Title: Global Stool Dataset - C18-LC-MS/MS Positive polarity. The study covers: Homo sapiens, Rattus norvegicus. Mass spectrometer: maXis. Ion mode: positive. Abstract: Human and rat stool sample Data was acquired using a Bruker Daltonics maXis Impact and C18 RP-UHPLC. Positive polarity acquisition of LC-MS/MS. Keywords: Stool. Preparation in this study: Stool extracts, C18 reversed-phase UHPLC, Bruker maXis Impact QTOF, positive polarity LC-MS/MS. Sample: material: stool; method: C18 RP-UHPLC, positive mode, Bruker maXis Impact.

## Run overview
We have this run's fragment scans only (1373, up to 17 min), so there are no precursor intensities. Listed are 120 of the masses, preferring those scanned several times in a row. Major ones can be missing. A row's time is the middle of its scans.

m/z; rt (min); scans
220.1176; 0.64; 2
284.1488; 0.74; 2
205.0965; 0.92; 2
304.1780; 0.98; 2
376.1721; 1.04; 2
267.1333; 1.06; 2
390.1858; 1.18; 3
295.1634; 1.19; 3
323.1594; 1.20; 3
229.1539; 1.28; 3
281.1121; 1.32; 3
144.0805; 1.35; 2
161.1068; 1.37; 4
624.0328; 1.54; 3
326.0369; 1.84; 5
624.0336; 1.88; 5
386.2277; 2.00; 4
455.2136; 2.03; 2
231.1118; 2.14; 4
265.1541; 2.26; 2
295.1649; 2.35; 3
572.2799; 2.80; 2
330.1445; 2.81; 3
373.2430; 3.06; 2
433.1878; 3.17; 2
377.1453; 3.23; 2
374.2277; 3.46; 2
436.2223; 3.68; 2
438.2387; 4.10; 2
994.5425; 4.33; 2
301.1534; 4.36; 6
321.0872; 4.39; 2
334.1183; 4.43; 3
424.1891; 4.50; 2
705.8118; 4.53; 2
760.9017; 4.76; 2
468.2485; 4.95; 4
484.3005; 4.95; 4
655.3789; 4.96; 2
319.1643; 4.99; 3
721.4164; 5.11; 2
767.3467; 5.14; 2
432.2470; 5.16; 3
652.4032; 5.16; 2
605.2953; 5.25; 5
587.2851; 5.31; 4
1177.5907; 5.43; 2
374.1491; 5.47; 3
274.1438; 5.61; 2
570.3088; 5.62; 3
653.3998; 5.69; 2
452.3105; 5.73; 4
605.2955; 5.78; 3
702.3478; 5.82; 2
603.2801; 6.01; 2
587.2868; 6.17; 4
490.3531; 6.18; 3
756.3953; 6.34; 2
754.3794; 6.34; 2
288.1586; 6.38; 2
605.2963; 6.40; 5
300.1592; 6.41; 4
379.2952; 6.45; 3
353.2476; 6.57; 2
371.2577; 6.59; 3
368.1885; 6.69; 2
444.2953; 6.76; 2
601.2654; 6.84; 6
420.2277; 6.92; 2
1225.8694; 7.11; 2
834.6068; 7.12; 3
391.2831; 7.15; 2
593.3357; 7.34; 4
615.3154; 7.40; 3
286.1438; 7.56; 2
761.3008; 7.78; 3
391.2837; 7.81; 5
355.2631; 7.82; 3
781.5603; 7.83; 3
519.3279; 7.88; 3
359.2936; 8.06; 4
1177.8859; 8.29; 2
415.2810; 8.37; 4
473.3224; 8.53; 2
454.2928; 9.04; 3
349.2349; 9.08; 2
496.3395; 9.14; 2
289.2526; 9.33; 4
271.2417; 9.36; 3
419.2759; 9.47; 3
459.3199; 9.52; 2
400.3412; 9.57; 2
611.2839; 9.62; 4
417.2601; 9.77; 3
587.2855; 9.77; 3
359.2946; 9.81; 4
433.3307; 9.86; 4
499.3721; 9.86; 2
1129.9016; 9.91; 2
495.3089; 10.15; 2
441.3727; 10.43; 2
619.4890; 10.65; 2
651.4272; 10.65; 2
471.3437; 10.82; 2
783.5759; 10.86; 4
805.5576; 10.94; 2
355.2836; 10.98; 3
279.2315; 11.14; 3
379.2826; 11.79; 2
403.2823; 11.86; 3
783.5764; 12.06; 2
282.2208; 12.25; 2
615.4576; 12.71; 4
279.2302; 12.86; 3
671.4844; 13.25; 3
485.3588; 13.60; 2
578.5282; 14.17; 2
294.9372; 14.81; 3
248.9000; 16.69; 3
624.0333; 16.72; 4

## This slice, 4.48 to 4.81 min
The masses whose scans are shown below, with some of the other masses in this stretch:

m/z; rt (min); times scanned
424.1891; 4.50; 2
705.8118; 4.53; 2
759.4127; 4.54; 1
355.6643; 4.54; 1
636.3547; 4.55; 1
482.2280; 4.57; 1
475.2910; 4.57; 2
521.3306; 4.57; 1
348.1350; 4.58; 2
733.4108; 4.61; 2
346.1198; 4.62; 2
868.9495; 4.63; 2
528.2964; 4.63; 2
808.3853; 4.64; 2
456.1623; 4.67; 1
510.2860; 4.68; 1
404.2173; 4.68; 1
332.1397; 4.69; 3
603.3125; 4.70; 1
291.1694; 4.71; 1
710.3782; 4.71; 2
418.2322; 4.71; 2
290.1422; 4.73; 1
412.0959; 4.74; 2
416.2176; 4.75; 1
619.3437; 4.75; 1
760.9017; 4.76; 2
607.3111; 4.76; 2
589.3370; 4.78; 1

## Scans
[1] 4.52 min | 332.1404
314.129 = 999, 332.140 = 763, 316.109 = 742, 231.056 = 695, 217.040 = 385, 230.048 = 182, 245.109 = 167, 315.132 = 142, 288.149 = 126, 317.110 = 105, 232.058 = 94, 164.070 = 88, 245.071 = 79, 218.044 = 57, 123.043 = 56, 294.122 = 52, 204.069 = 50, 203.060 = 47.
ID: C17H19FN3O3+; most likely C17H18FN3O3 as [M+H]+. No structure assigned. Class: Quinolines and derivatives.
Assigned peaks: m/z 332.140 precursor; m/z 316.109 C16H15FN3O3+ loss of CH4; m/z 314.129 C17H17FN3O2+ loss of H2O; m/z 294.122 C17H16N3O2+; m/z 288.149 C16H19FN3O+ loss of CO2; m/z 245.109 C14H14FN2O+ loss of C3H5NO2; m/z 245.071 C13H10FN2O2+ loss of C4H9NO; m/z 231.056 C12H8FN2O2+; m/z 230.048 C12H7FN2O2+•; m/z 217.040 C11H6FN2O2+; m/z 164.070 C9H10NO2+; m/z 123.043 C7H7O2+

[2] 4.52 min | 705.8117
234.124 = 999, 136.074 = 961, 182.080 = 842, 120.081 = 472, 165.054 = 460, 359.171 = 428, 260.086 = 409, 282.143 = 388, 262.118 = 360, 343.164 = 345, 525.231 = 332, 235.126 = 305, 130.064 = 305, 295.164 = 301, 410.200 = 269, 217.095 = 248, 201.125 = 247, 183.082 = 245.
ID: By mass alone: 130.064 C9H8N+, 120.081 C8H10N+. Possible markers: 130.064 (indole methylene), 120.081 (phenylalanine immonium). Formula: undetermined. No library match.

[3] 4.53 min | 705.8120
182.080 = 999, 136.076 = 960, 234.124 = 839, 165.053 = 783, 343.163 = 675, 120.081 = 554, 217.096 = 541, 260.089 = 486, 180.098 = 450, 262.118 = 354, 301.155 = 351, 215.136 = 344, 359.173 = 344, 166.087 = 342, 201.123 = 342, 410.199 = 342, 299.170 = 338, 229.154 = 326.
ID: By mass alone: 136.076 C8H10NO+, 120.081 C8H10N+. Possible markers: 136.076 (tyrosine immonium), 120.081 (phenylalanine immonium). Formula: undetermined. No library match.

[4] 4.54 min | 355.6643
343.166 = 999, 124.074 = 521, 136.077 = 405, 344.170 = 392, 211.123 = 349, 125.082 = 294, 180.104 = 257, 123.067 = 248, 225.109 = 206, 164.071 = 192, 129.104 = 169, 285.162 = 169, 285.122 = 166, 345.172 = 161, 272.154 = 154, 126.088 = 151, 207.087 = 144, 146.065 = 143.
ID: Formula: undetermined. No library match.

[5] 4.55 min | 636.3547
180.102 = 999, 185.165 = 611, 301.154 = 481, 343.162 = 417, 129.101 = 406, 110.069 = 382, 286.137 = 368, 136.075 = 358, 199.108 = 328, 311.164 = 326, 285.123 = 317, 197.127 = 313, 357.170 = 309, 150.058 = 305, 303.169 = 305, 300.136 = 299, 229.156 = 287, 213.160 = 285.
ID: Formula: undetermined. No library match.

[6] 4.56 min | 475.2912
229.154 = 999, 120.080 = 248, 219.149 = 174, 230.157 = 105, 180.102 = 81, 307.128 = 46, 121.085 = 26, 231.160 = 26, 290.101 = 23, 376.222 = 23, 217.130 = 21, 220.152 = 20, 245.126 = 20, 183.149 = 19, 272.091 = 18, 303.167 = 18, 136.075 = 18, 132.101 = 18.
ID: C25H39N4O5+; most likely C25H38N4O5 as [M+H]+. No structure assigned.
Assigned peaks: m/z 307.128 C15H19N2O5+; m/z 229.154 C11H21N2O3+; m/z 219.149 C13H19N2O+; m/z 180.102 C10H14NO2+; m/z 120.080 C8H10N+
Chance of each structure for C25H38N4O5 [M+H]+: 0.12 CCC(C)C(NC(=O)C1CCCN1C(=O)C(Cc1ccccc1)NC(=O)C(N)C(C)C)C(=O)O (in silico); 0.05 CC(C)CC(NC(=O)C1CCCN1C(=O)C(Cc1ccccc1)NC(=O)C(N)C(C)C)C(=O)O (in silico); 0.83 not listed

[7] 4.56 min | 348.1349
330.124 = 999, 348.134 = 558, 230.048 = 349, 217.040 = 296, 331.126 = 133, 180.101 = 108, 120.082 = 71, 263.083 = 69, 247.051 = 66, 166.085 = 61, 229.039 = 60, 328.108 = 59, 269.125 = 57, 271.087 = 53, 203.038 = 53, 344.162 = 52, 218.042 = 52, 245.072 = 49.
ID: Tentative composition C17H19FN3O4+.
Assigned peaks: m/z 348.134 precursor; m/z 330.124 C17H17FN3O3+ loss of H2O; m/z 271.087 C15H12FN2O2+ loss of C2H7NO2; m/z 263.083 C13H12FN2O3+ loss of C4H7NO; m/z 247.051 C12H8FN2O3+; m/z 245.072 C13H10FN2O2+; m/z 229.039 C12H6FN2O2+; m/z 180.101 C10H14NO2+; m/z 166.085 C9H12NO2+; m/z 120.082 C5H11FNO+
Chance of each structure for C17H18FN3O4 [M+H]+: 0.29 N-Formylnorfloxacin, CCn1cc(C(=O)O)c(=O)c2cc(F)c(N3CCN(C=O)CC3)cc21; 0.71 not listed

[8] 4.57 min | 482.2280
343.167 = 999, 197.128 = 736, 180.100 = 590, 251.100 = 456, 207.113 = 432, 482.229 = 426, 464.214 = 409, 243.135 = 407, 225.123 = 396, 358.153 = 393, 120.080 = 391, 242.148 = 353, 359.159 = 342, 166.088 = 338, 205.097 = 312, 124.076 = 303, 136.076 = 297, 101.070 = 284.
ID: By mass alone: 136.076 C8H10NO+, 124.076 C7H10NO+, 120.080 C8H10N+, 101.070 C4H9N2O+. Possible markers: 136.076 (tyrosine immonium), 120.080 (phenylalanine immonium). Formula: undetermined. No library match.

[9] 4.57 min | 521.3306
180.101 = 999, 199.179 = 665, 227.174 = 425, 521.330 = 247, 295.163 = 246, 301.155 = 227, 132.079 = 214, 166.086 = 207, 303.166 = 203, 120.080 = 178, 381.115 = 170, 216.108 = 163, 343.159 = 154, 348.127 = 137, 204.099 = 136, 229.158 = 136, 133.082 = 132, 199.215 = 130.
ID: Tentative composition C27H45N4O6+. A better scan would help confirm this.
Assigned peaks: m/z 521.330 precursor; m/z 343.159 C14H23N4O6+; m/z 303.166 C12H23N4O5+; m/z 301.155 C17H21N2O3+; m/z 295.163 C15H23N2O4+; m/z 229.158 C16H21O+; m/z 227.174 C12H23N2O2+; m/z 199.215 C12H27N2+; m/z 199.179 C11H23N2O+; m/z 180.101 C10H14NO2+; m/z 166.086 C9H12NO2+; m/z 120.080 C8H10N+

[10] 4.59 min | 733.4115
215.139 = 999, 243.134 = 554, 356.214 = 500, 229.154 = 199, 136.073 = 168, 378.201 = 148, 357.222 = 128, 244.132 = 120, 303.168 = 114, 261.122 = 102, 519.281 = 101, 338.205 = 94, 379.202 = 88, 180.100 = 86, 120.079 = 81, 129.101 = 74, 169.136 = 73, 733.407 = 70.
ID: C36H57N6O10+; most likely C36H56N6O10 as [M+H]+. No structure assigned.
Assigned peaks: m/z 519.281 C26H39N4O7+; m/z 379.202 C23H27N2O3+; m/z 378.201 C19H28N3O5+; m/z 261.122 C14H17N2O3+; m/z 244.132 C15H18NO2+; m/z 229.154 C11H21N2O3+; m/z 215.139 C10H19N2O3+

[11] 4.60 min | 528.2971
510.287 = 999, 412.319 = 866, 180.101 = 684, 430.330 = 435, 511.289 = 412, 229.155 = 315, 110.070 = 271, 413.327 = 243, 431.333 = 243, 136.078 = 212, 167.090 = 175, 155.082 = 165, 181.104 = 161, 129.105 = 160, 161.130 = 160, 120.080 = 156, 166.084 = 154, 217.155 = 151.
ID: Tentative composition C27H46NO7S+.

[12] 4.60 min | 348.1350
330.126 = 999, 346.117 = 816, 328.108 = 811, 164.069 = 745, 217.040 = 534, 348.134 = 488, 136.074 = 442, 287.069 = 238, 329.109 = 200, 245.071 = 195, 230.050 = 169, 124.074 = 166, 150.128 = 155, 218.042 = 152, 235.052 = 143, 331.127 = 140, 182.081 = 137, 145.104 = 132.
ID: Ranked ion formulas (unconfirmed): C18H23NO4P+ 0.95. Top candidate: [M+H]+ of C18H22NO4P. If C18H23NO4P+: peaks explained: 330.126 C18H21NO3P+, 235.052 C12H12O3P+, 150.128 C10H16N+. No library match.

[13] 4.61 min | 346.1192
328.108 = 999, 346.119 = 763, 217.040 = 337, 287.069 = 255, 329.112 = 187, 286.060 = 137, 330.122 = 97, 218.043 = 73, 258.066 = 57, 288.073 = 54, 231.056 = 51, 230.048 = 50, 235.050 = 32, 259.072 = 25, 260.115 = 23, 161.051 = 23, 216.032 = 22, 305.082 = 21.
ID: Likely 3-oxociprofloxacin, O=C1CN(c2cc3c(cc2F)c(=O)c(C(=O)O)cn3C2CC2)CCN1 (C17H16FN3O4, [M+H]+). Class: Quinolines and derivatives.
Assigned peaks: m/z 346.119 precursor; m/z 328.108 C17H15FN3O3+ loss of H2O; m/z 286.060 C14H9FN3O3+ loss of C3H8O; m/z 231.056 C12H8FN2O2+; m/z 217.040 C11H6FN2O2+
Chance of each structure for C17H16FN3O4 [M+H]+: 0.71 3-oxociprofloxacin, O=C1CN(c2cc3c(cc2F)c(=O)c(C(=O)O)cn3C2CC2)CCN1; 0.29 not listed

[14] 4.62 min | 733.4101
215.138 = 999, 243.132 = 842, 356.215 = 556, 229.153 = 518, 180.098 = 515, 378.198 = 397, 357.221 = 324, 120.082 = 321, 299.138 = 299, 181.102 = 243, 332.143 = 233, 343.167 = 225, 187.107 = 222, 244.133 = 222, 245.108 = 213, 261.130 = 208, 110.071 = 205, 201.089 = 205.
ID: Tentative composition C36H57N6O10+. A better scan would help confirm this.
Assigned peaks: m/z 378.198 C14H28N5O7+; m/z 299.138 C17H19N2O3+; m/z 261.130 C8H17N6O4+; m/z 245.108 C5H17N4O7+; m/z 229.153 C11H21N2O3+; m/z 215.138 C10H19N2O3+; m/z 201.089 C11H11N3O+•; m/z 187.107 C8H15N2O3+; m/z 110.071 C5H8N3+

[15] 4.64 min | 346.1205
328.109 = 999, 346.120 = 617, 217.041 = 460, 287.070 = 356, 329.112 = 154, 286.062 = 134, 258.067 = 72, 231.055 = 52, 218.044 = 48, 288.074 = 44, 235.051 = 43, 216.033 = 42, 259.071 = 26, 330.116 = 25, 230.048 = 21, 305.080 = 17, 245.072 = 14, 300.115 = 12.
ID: Likely 3-oxociprofloxacin, O=C1CN(c2cc3c(cc2F)c(=O)c(C(=O)O)cn3C2CC2)CCN1 (C17H16FN3O4, [M+H]+). Class: Quinolines and derivatives.
Assigned peaks: m/z 346.120 precursor; m/z 328.109 C17H15FN3O3+ loss of H2O; m/z 287.070 C16H12FO4+ loss of CH5N3; m/z 286.062 C14H9FN3O3+ loss of C3H8O; m/z 258.067 C13H9FN3O2+ loss of C4H8O2; m/z 235.051 C11H8FN2O3+; m/z 217.041 C11H6FN2O2+
Chance of each structure for C17H16FN3O4 [M+H]+: 0.72 3-oxociprofloxacin, O=C1CN(c2cc3c(cc2F)c(=O)c(C(=O)O)cn3C2CC2)CCN1; 0.28 not listed

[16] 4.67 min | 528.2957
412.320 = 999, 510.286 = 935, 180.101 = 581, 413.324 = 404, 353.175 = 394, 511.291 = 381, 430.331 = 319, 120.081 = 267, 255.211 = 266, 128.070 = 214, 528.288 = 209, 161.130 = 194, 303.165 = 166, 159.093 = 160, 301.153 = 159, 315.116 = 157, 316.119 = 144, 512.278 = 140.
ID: Tentative composition C27H46NO7S+. A better scan would help confirm this.
Assigned peaks: m/z 512.278 C27H44O7S+•; m/z 510.286 C27H44NO6S+ loss of H2O; m/z 430.331 C27H44NO3+ loss of H2O4S; m/z 353.175 C19H29O4S+; m/z 316.119 C14H22NO5S+; m/z 303.165 C18H25NOS+•; m/z 255.211 C19H27+; m/z 180.101 C10H14NO2+; m/z 128.070 C6H10NO2+; m/z 120.081 C8H10N+

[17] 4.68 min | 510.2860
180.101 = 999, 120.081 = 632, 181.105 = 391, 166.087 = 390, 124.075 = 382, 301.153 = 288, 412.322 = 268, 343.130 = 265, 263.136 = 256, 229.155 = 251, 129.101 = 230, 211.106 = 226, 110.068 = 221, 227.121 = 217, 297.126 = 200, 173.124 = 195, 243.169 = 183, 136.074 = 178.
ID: By mass alone: 120.081 C8H10N+. Possible markers: 120.081 (phenylalanine immonium). Formula: undetermined. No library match.

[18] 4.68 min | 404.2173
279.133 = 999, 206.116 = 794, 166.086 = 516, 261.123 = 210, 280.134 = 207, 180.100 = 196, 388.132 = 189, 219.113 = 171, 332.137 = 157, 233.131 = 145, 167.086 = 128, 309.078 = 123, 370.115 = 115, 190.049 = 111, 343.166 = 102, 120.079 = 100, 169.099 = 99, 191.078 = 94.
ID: Tentative composition C21H30N3O5+.
Assigned peaks: m/z 332.137 C17H20N2O5+•; m/z 279.133 C14H19N2O4+; m/z 261.123 C14H17N2O3+; m/z 233.131 C18H17+; m/z 219.113 C12H15N2O2+; m/z 206.116 C12H16NO2+; m/z 190.049 C10H8NO3+; m/z 167.086 C13H11+; m/z 166.086 C9H12NO2+

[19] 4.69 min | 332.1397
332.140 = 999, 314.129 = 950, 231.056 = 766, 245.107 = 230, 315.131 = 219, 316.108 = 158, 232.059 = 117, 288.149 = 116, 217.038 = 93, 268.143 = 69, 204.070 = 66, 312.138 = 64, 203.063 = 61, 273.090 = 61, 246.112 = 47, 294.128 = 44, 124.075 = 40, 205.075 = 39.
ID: Ion formula C17H19FN3O3+; adduct and structure open. Class: Quinolines and derivatives.
Assigned peaks: m/z 332.140 precursor; m/z 316.108 C16H15FN3O3+ loss of CH4; m/z 314.129 C17H17FN3O2+ loss of H2O; m/z 288.149 C16H19FN3O+ loss of CO2; m/z 231.056 C12H8FN2O2+; m/z 205.075 C14H9N2+; m/z 124.075 C7H10NO+

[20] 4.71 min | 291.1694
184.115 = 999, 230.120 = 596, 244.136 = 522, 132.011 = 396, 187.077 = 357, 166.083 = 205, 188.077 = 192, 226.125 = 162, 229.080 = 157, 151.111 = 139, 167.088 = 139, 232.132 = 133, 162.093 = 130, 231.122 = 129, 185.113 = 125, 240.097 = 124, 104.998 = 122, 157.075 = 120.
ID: By mass alone: 157.075 C10H9N2+. Formula: undetermined. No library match.

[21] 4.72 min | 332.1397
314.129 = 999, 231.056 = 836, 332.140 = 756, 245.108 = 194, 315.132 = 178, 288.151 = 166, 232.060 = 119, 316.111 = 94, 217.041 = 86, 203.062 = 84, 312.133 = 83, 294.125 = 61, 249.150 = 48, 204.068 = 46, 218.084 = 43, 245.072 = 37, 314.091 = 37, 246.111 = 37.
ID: Ion formula C17H19FN3O3+; adduct and structure open. Class: Quinolines and derivatives.
Assigned peaks: m/z 332.140 precursor; m/z 314.129 C17H17FN3O2+ loss of H2O; m/z 312.133 C17H18N3O3+ loss of HF; m/z 294.125 C14H17FN3O3+ loss of C3H2; m/z 288.151 C16H19FN3O+ loss of CO2; m/z 245.108 C14H14FN2O+ loss of C3H5NO2; m/z 231.056 C12H8FN2O2+; m/z 217.041 C11H6FN2O2+; m/z 203.062 C11H8FN2O+

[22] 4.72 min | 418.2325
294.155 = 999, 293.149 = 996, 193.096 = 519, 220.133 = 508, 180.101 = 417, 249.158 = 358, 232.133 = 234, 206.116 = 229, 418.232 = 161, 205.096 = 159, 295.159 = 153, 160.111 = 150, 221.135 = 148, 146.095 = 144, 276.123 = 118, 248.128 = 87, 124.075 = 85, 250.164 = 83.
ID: Tentative composition C22H32N3O5+.
Assigned peaks: m/z 418.232 precursor; m/z 294.155 C15H22N2O4+•; m/z 293.149 C15H21N2O4+; m/z 276.123 C15H18NO4+; m/z 249.158 C14H21N2O2+; m/z 248.128 C14H18NO3+; m/z 232.133 C14H18NO2+; m/z 220.133 C13H18NO2+; m/z 206.116 C12H16NO2+; m/z 205.096 C11H13N2O2+; m/z 193.096 C10H13N2O2+; m/z 180.101 C10H14NO2+; m/z 160.111 C11H14N+; m/z 124.075 C7H10NO+

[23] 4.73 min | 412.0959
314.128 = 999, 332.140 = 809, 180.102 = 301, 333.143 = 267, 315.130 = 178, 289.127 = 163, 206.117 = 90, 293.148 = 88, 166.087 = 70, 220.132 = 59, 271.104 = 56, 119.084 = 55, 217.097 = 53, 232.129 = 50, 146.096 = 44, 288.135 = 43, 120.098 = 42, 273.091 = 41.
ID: Likely sulfociprofloxacin, O=C(O)c1cn(C2CC2)c2cc(N3CCN(S(=O)(=O)O)CC3)c(F)cc2c1=O (C17H18FN3O6S, [M+H]+). A better scan would help confirm this.
Assigned peaks: m/z 332.140 C17H19FN3O3+ loss of SO3; m/z 314.128 C17H17FN3O2+ loss of H2O4S; m/z 220.132 C13H18NO2+; m/z 206.117 C12H16NO2+; m/z 166.087 C6H13FNO3+
Chance of each structure for C17H18FN3O6S [M+H]+: 0.72 sulfociprofloxacin, O=C(O)c1cn(C2CC2)c2cc(N3CCN(S(=O)(=O)O)CC3)c(F)cc2c1=O; 0.28 not listed

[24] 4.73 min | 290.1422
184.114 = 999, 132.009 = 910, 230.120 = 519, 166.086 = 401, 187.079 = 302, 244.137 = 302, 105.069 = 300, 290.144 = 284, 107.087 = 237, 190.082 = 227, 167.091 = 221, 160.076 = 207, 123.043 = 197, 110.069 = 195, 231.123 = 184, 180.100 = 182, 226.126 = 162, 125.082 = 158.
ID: Precursor loses CH2O2 to 244.137, C2H4O2 to 230.120, CH2O2 + H2O to 226.126. By mass alone: 105.069 C8H9+. Formula: undetermined. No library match.

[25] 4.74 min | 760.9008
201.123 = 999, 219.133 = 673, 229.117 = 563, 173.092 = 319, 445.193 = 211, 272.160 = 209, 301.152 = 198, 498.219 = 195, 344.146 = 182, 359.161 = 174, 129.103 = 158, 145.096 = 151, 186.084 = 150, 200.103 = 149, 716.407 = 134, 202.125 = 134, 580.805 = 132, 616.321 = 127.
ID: By mass alone: 173.092 C7H13N2O3+, 145.096 C6H13N2O2+. Formula: undetermined. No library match.

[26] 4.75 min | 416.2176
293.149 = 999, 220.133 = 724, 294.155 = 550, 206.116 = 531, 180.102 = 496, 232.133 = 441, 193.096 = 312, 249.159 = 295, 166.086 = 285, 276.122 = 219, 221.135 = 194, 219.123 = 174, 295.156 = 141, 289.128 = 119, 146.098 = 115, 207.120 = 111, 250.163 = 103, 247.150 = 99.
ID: Tentative composition C22H30N3O5+.
Assigned peaks: m/z 294.155 C15H22N2O4+•; m/z 293.149 C15H21N2O4+; m/z 289.128 C16H19NO4+•; m/z 276.122 C15H18NO4+; m/z 249.159 C14H21N2O2+; m/z 232.133 C14H18NO2+; m/z 220.133 C13H18NO2+; m/z 206.116 C12H16NO2+; m/z 193.096 C10H13N2O2+; m/z 180.102 C10H14NO2+; m/z 166.086 C9H12NO2+

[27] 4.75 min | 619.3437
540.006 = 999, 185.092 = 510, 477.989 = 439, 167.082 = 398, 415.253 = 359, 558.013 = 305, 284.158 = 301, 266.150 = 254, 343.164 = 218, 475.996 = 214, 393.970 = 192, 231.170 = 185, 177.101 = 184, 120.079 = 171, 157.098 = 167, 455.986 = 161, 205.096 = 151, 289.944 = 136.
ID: C30H47N6O8+; most likely C30H46N6O8 as [M+H]+. No structure assigned.

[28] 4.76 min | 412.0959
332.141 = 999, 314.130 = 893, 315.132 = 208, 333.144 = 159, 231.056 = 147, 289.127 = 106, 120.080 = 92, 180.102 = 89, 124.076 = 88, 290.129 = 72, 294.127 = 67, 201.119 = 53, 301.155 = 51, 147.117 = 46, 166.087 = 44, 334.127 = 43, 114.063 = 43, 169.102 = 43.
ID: [M+H]+ of C17H18FN3O6S; a weak lead is sulfociprofloxacin, O=C(O)c1cn(C2CC2)c2cc(N3CCN(S(=O)(=O)O)CC3)c(F)cc2c1=O or something close to it.
Assigned peaks: m/z 332.141 C17H19FN3O3+ loss of SO3; m/z 314.130 C17H17FN3O2+ loss of H2O4S; m/z 290.129 C15H17FN3O2+; m/z 231.056 C12H8FN2O2+; m/z 169.102 C10H14FO+; m/z 166.087 C6H13FNO3+; m/z 120.080 C8H10N+
Chance of each structure for C17H18FN3O6S [M+H]+: 0.42 sulfociprofloxacin, O=C(O)c1cn(C2CC2)c2cc(N3CCN(S(=O)(=O)O)CC3)c(F)cc2c1=O; 0.58 not listed

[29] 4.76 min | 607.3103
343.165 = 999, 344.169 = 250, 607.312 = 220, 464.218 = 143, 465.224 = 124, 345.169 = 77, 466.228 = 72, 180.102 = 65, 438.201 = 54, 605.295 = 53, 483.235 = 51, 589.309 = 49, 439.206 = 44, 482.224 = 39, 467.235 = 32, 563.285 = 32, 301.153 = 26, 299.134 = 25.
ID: C33H43N4O7+; most likely C33H42N4O7 as [M+H]+. No structure assigned. Class: Tetrapyrroles and derivatives.
Assigned peaks: m/z 607.312 precursor; m/z 465.224 C28H33O6+; m/z 438.201 C24H28N3O5+; m/z 343.165 C19H23N2O4+; m/z 180.102 C10H14NO2+

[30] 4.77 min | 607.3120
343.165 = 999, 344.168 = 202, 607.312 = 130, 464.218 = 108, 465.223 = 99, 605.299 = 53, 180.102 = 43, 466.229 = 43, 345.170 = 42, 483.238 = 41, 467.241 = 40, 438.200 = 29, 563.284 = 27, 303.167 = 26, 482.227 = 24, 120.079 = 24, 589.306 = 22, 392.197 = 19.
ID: C33H43N4O7+; most likely C33H42N4O7 as [M+H]+. No structure assigned. Class: Tetrapyrroles and derivatives.
Assigned peaks: m/z 607.312 precursor; m/z 483.238 C28H35O7+; m/z 343.165 C19H23N2O4+; m/z 180.102 C10H14NO2+

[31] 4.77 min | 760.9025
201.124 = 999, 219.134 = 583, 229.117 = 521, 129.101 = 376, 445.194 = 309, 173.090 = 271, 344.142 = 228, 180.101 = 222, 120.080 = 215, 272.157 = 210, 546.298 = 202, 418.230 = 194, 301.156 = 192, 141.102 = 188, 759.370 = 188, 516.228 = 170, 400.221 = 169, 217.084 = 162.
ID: By mass alone: 141.102 C7H13N2O+, 120.080 C8H10N+. Possible markers: 120.080 (phenylalanine immonium). Formula: undetermined. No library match.

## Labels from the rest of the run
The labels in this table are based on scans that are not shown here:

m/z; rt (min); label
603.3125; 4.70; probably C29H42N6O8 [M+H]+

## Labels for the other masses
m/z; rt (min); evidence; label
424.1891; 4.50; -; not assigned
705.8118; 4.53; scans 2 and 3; not assigned
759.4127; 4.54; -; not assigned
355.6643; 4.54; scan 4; not assigned
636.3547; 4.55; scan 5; not assigned
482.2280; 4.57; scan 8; not assigned
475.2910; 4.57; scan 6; probably C25H38N4O5 [M+H]+
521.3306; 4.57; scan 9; tentatively C27H45N4O6+
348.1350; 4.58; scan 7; tentatively C17H19FN3O4+
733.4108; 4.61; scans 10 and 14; probably C36H56N6O10 [M+H]+
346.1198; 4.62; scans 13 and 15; likely 3-oxociprofloxacin, C17H16FN3O4 [M+H]+
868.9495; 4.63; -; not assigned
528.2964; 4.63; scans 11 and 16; tentatively C27H46NO7S+
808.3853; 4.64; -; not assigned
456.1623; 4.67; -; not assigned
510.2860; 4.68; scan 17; not assigned
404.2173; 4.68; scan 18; tentatively C21H30N3O5+
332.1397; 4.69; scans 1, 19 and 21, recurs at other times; probably C17H18FN3O3 [M+H]+ (perhaps background, or a peak's tail)
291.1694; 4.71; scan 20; not assigned
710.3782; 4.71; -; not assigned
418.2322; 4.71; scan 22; tentatively C22H32N3O5+
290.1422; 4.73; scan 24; not assigned
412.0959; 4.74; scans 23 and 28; likely sulfociprofloxacin, C17H18FN3O6S [M+H]+
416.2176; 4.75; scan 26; tentatively C22H30N3O5+
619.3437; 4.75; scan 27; probably C30H46N6O8 [M+H]+
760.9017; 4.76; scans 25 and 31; not assigned
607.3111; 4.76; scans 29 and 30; probably C33H42N4O7 [M+H]+
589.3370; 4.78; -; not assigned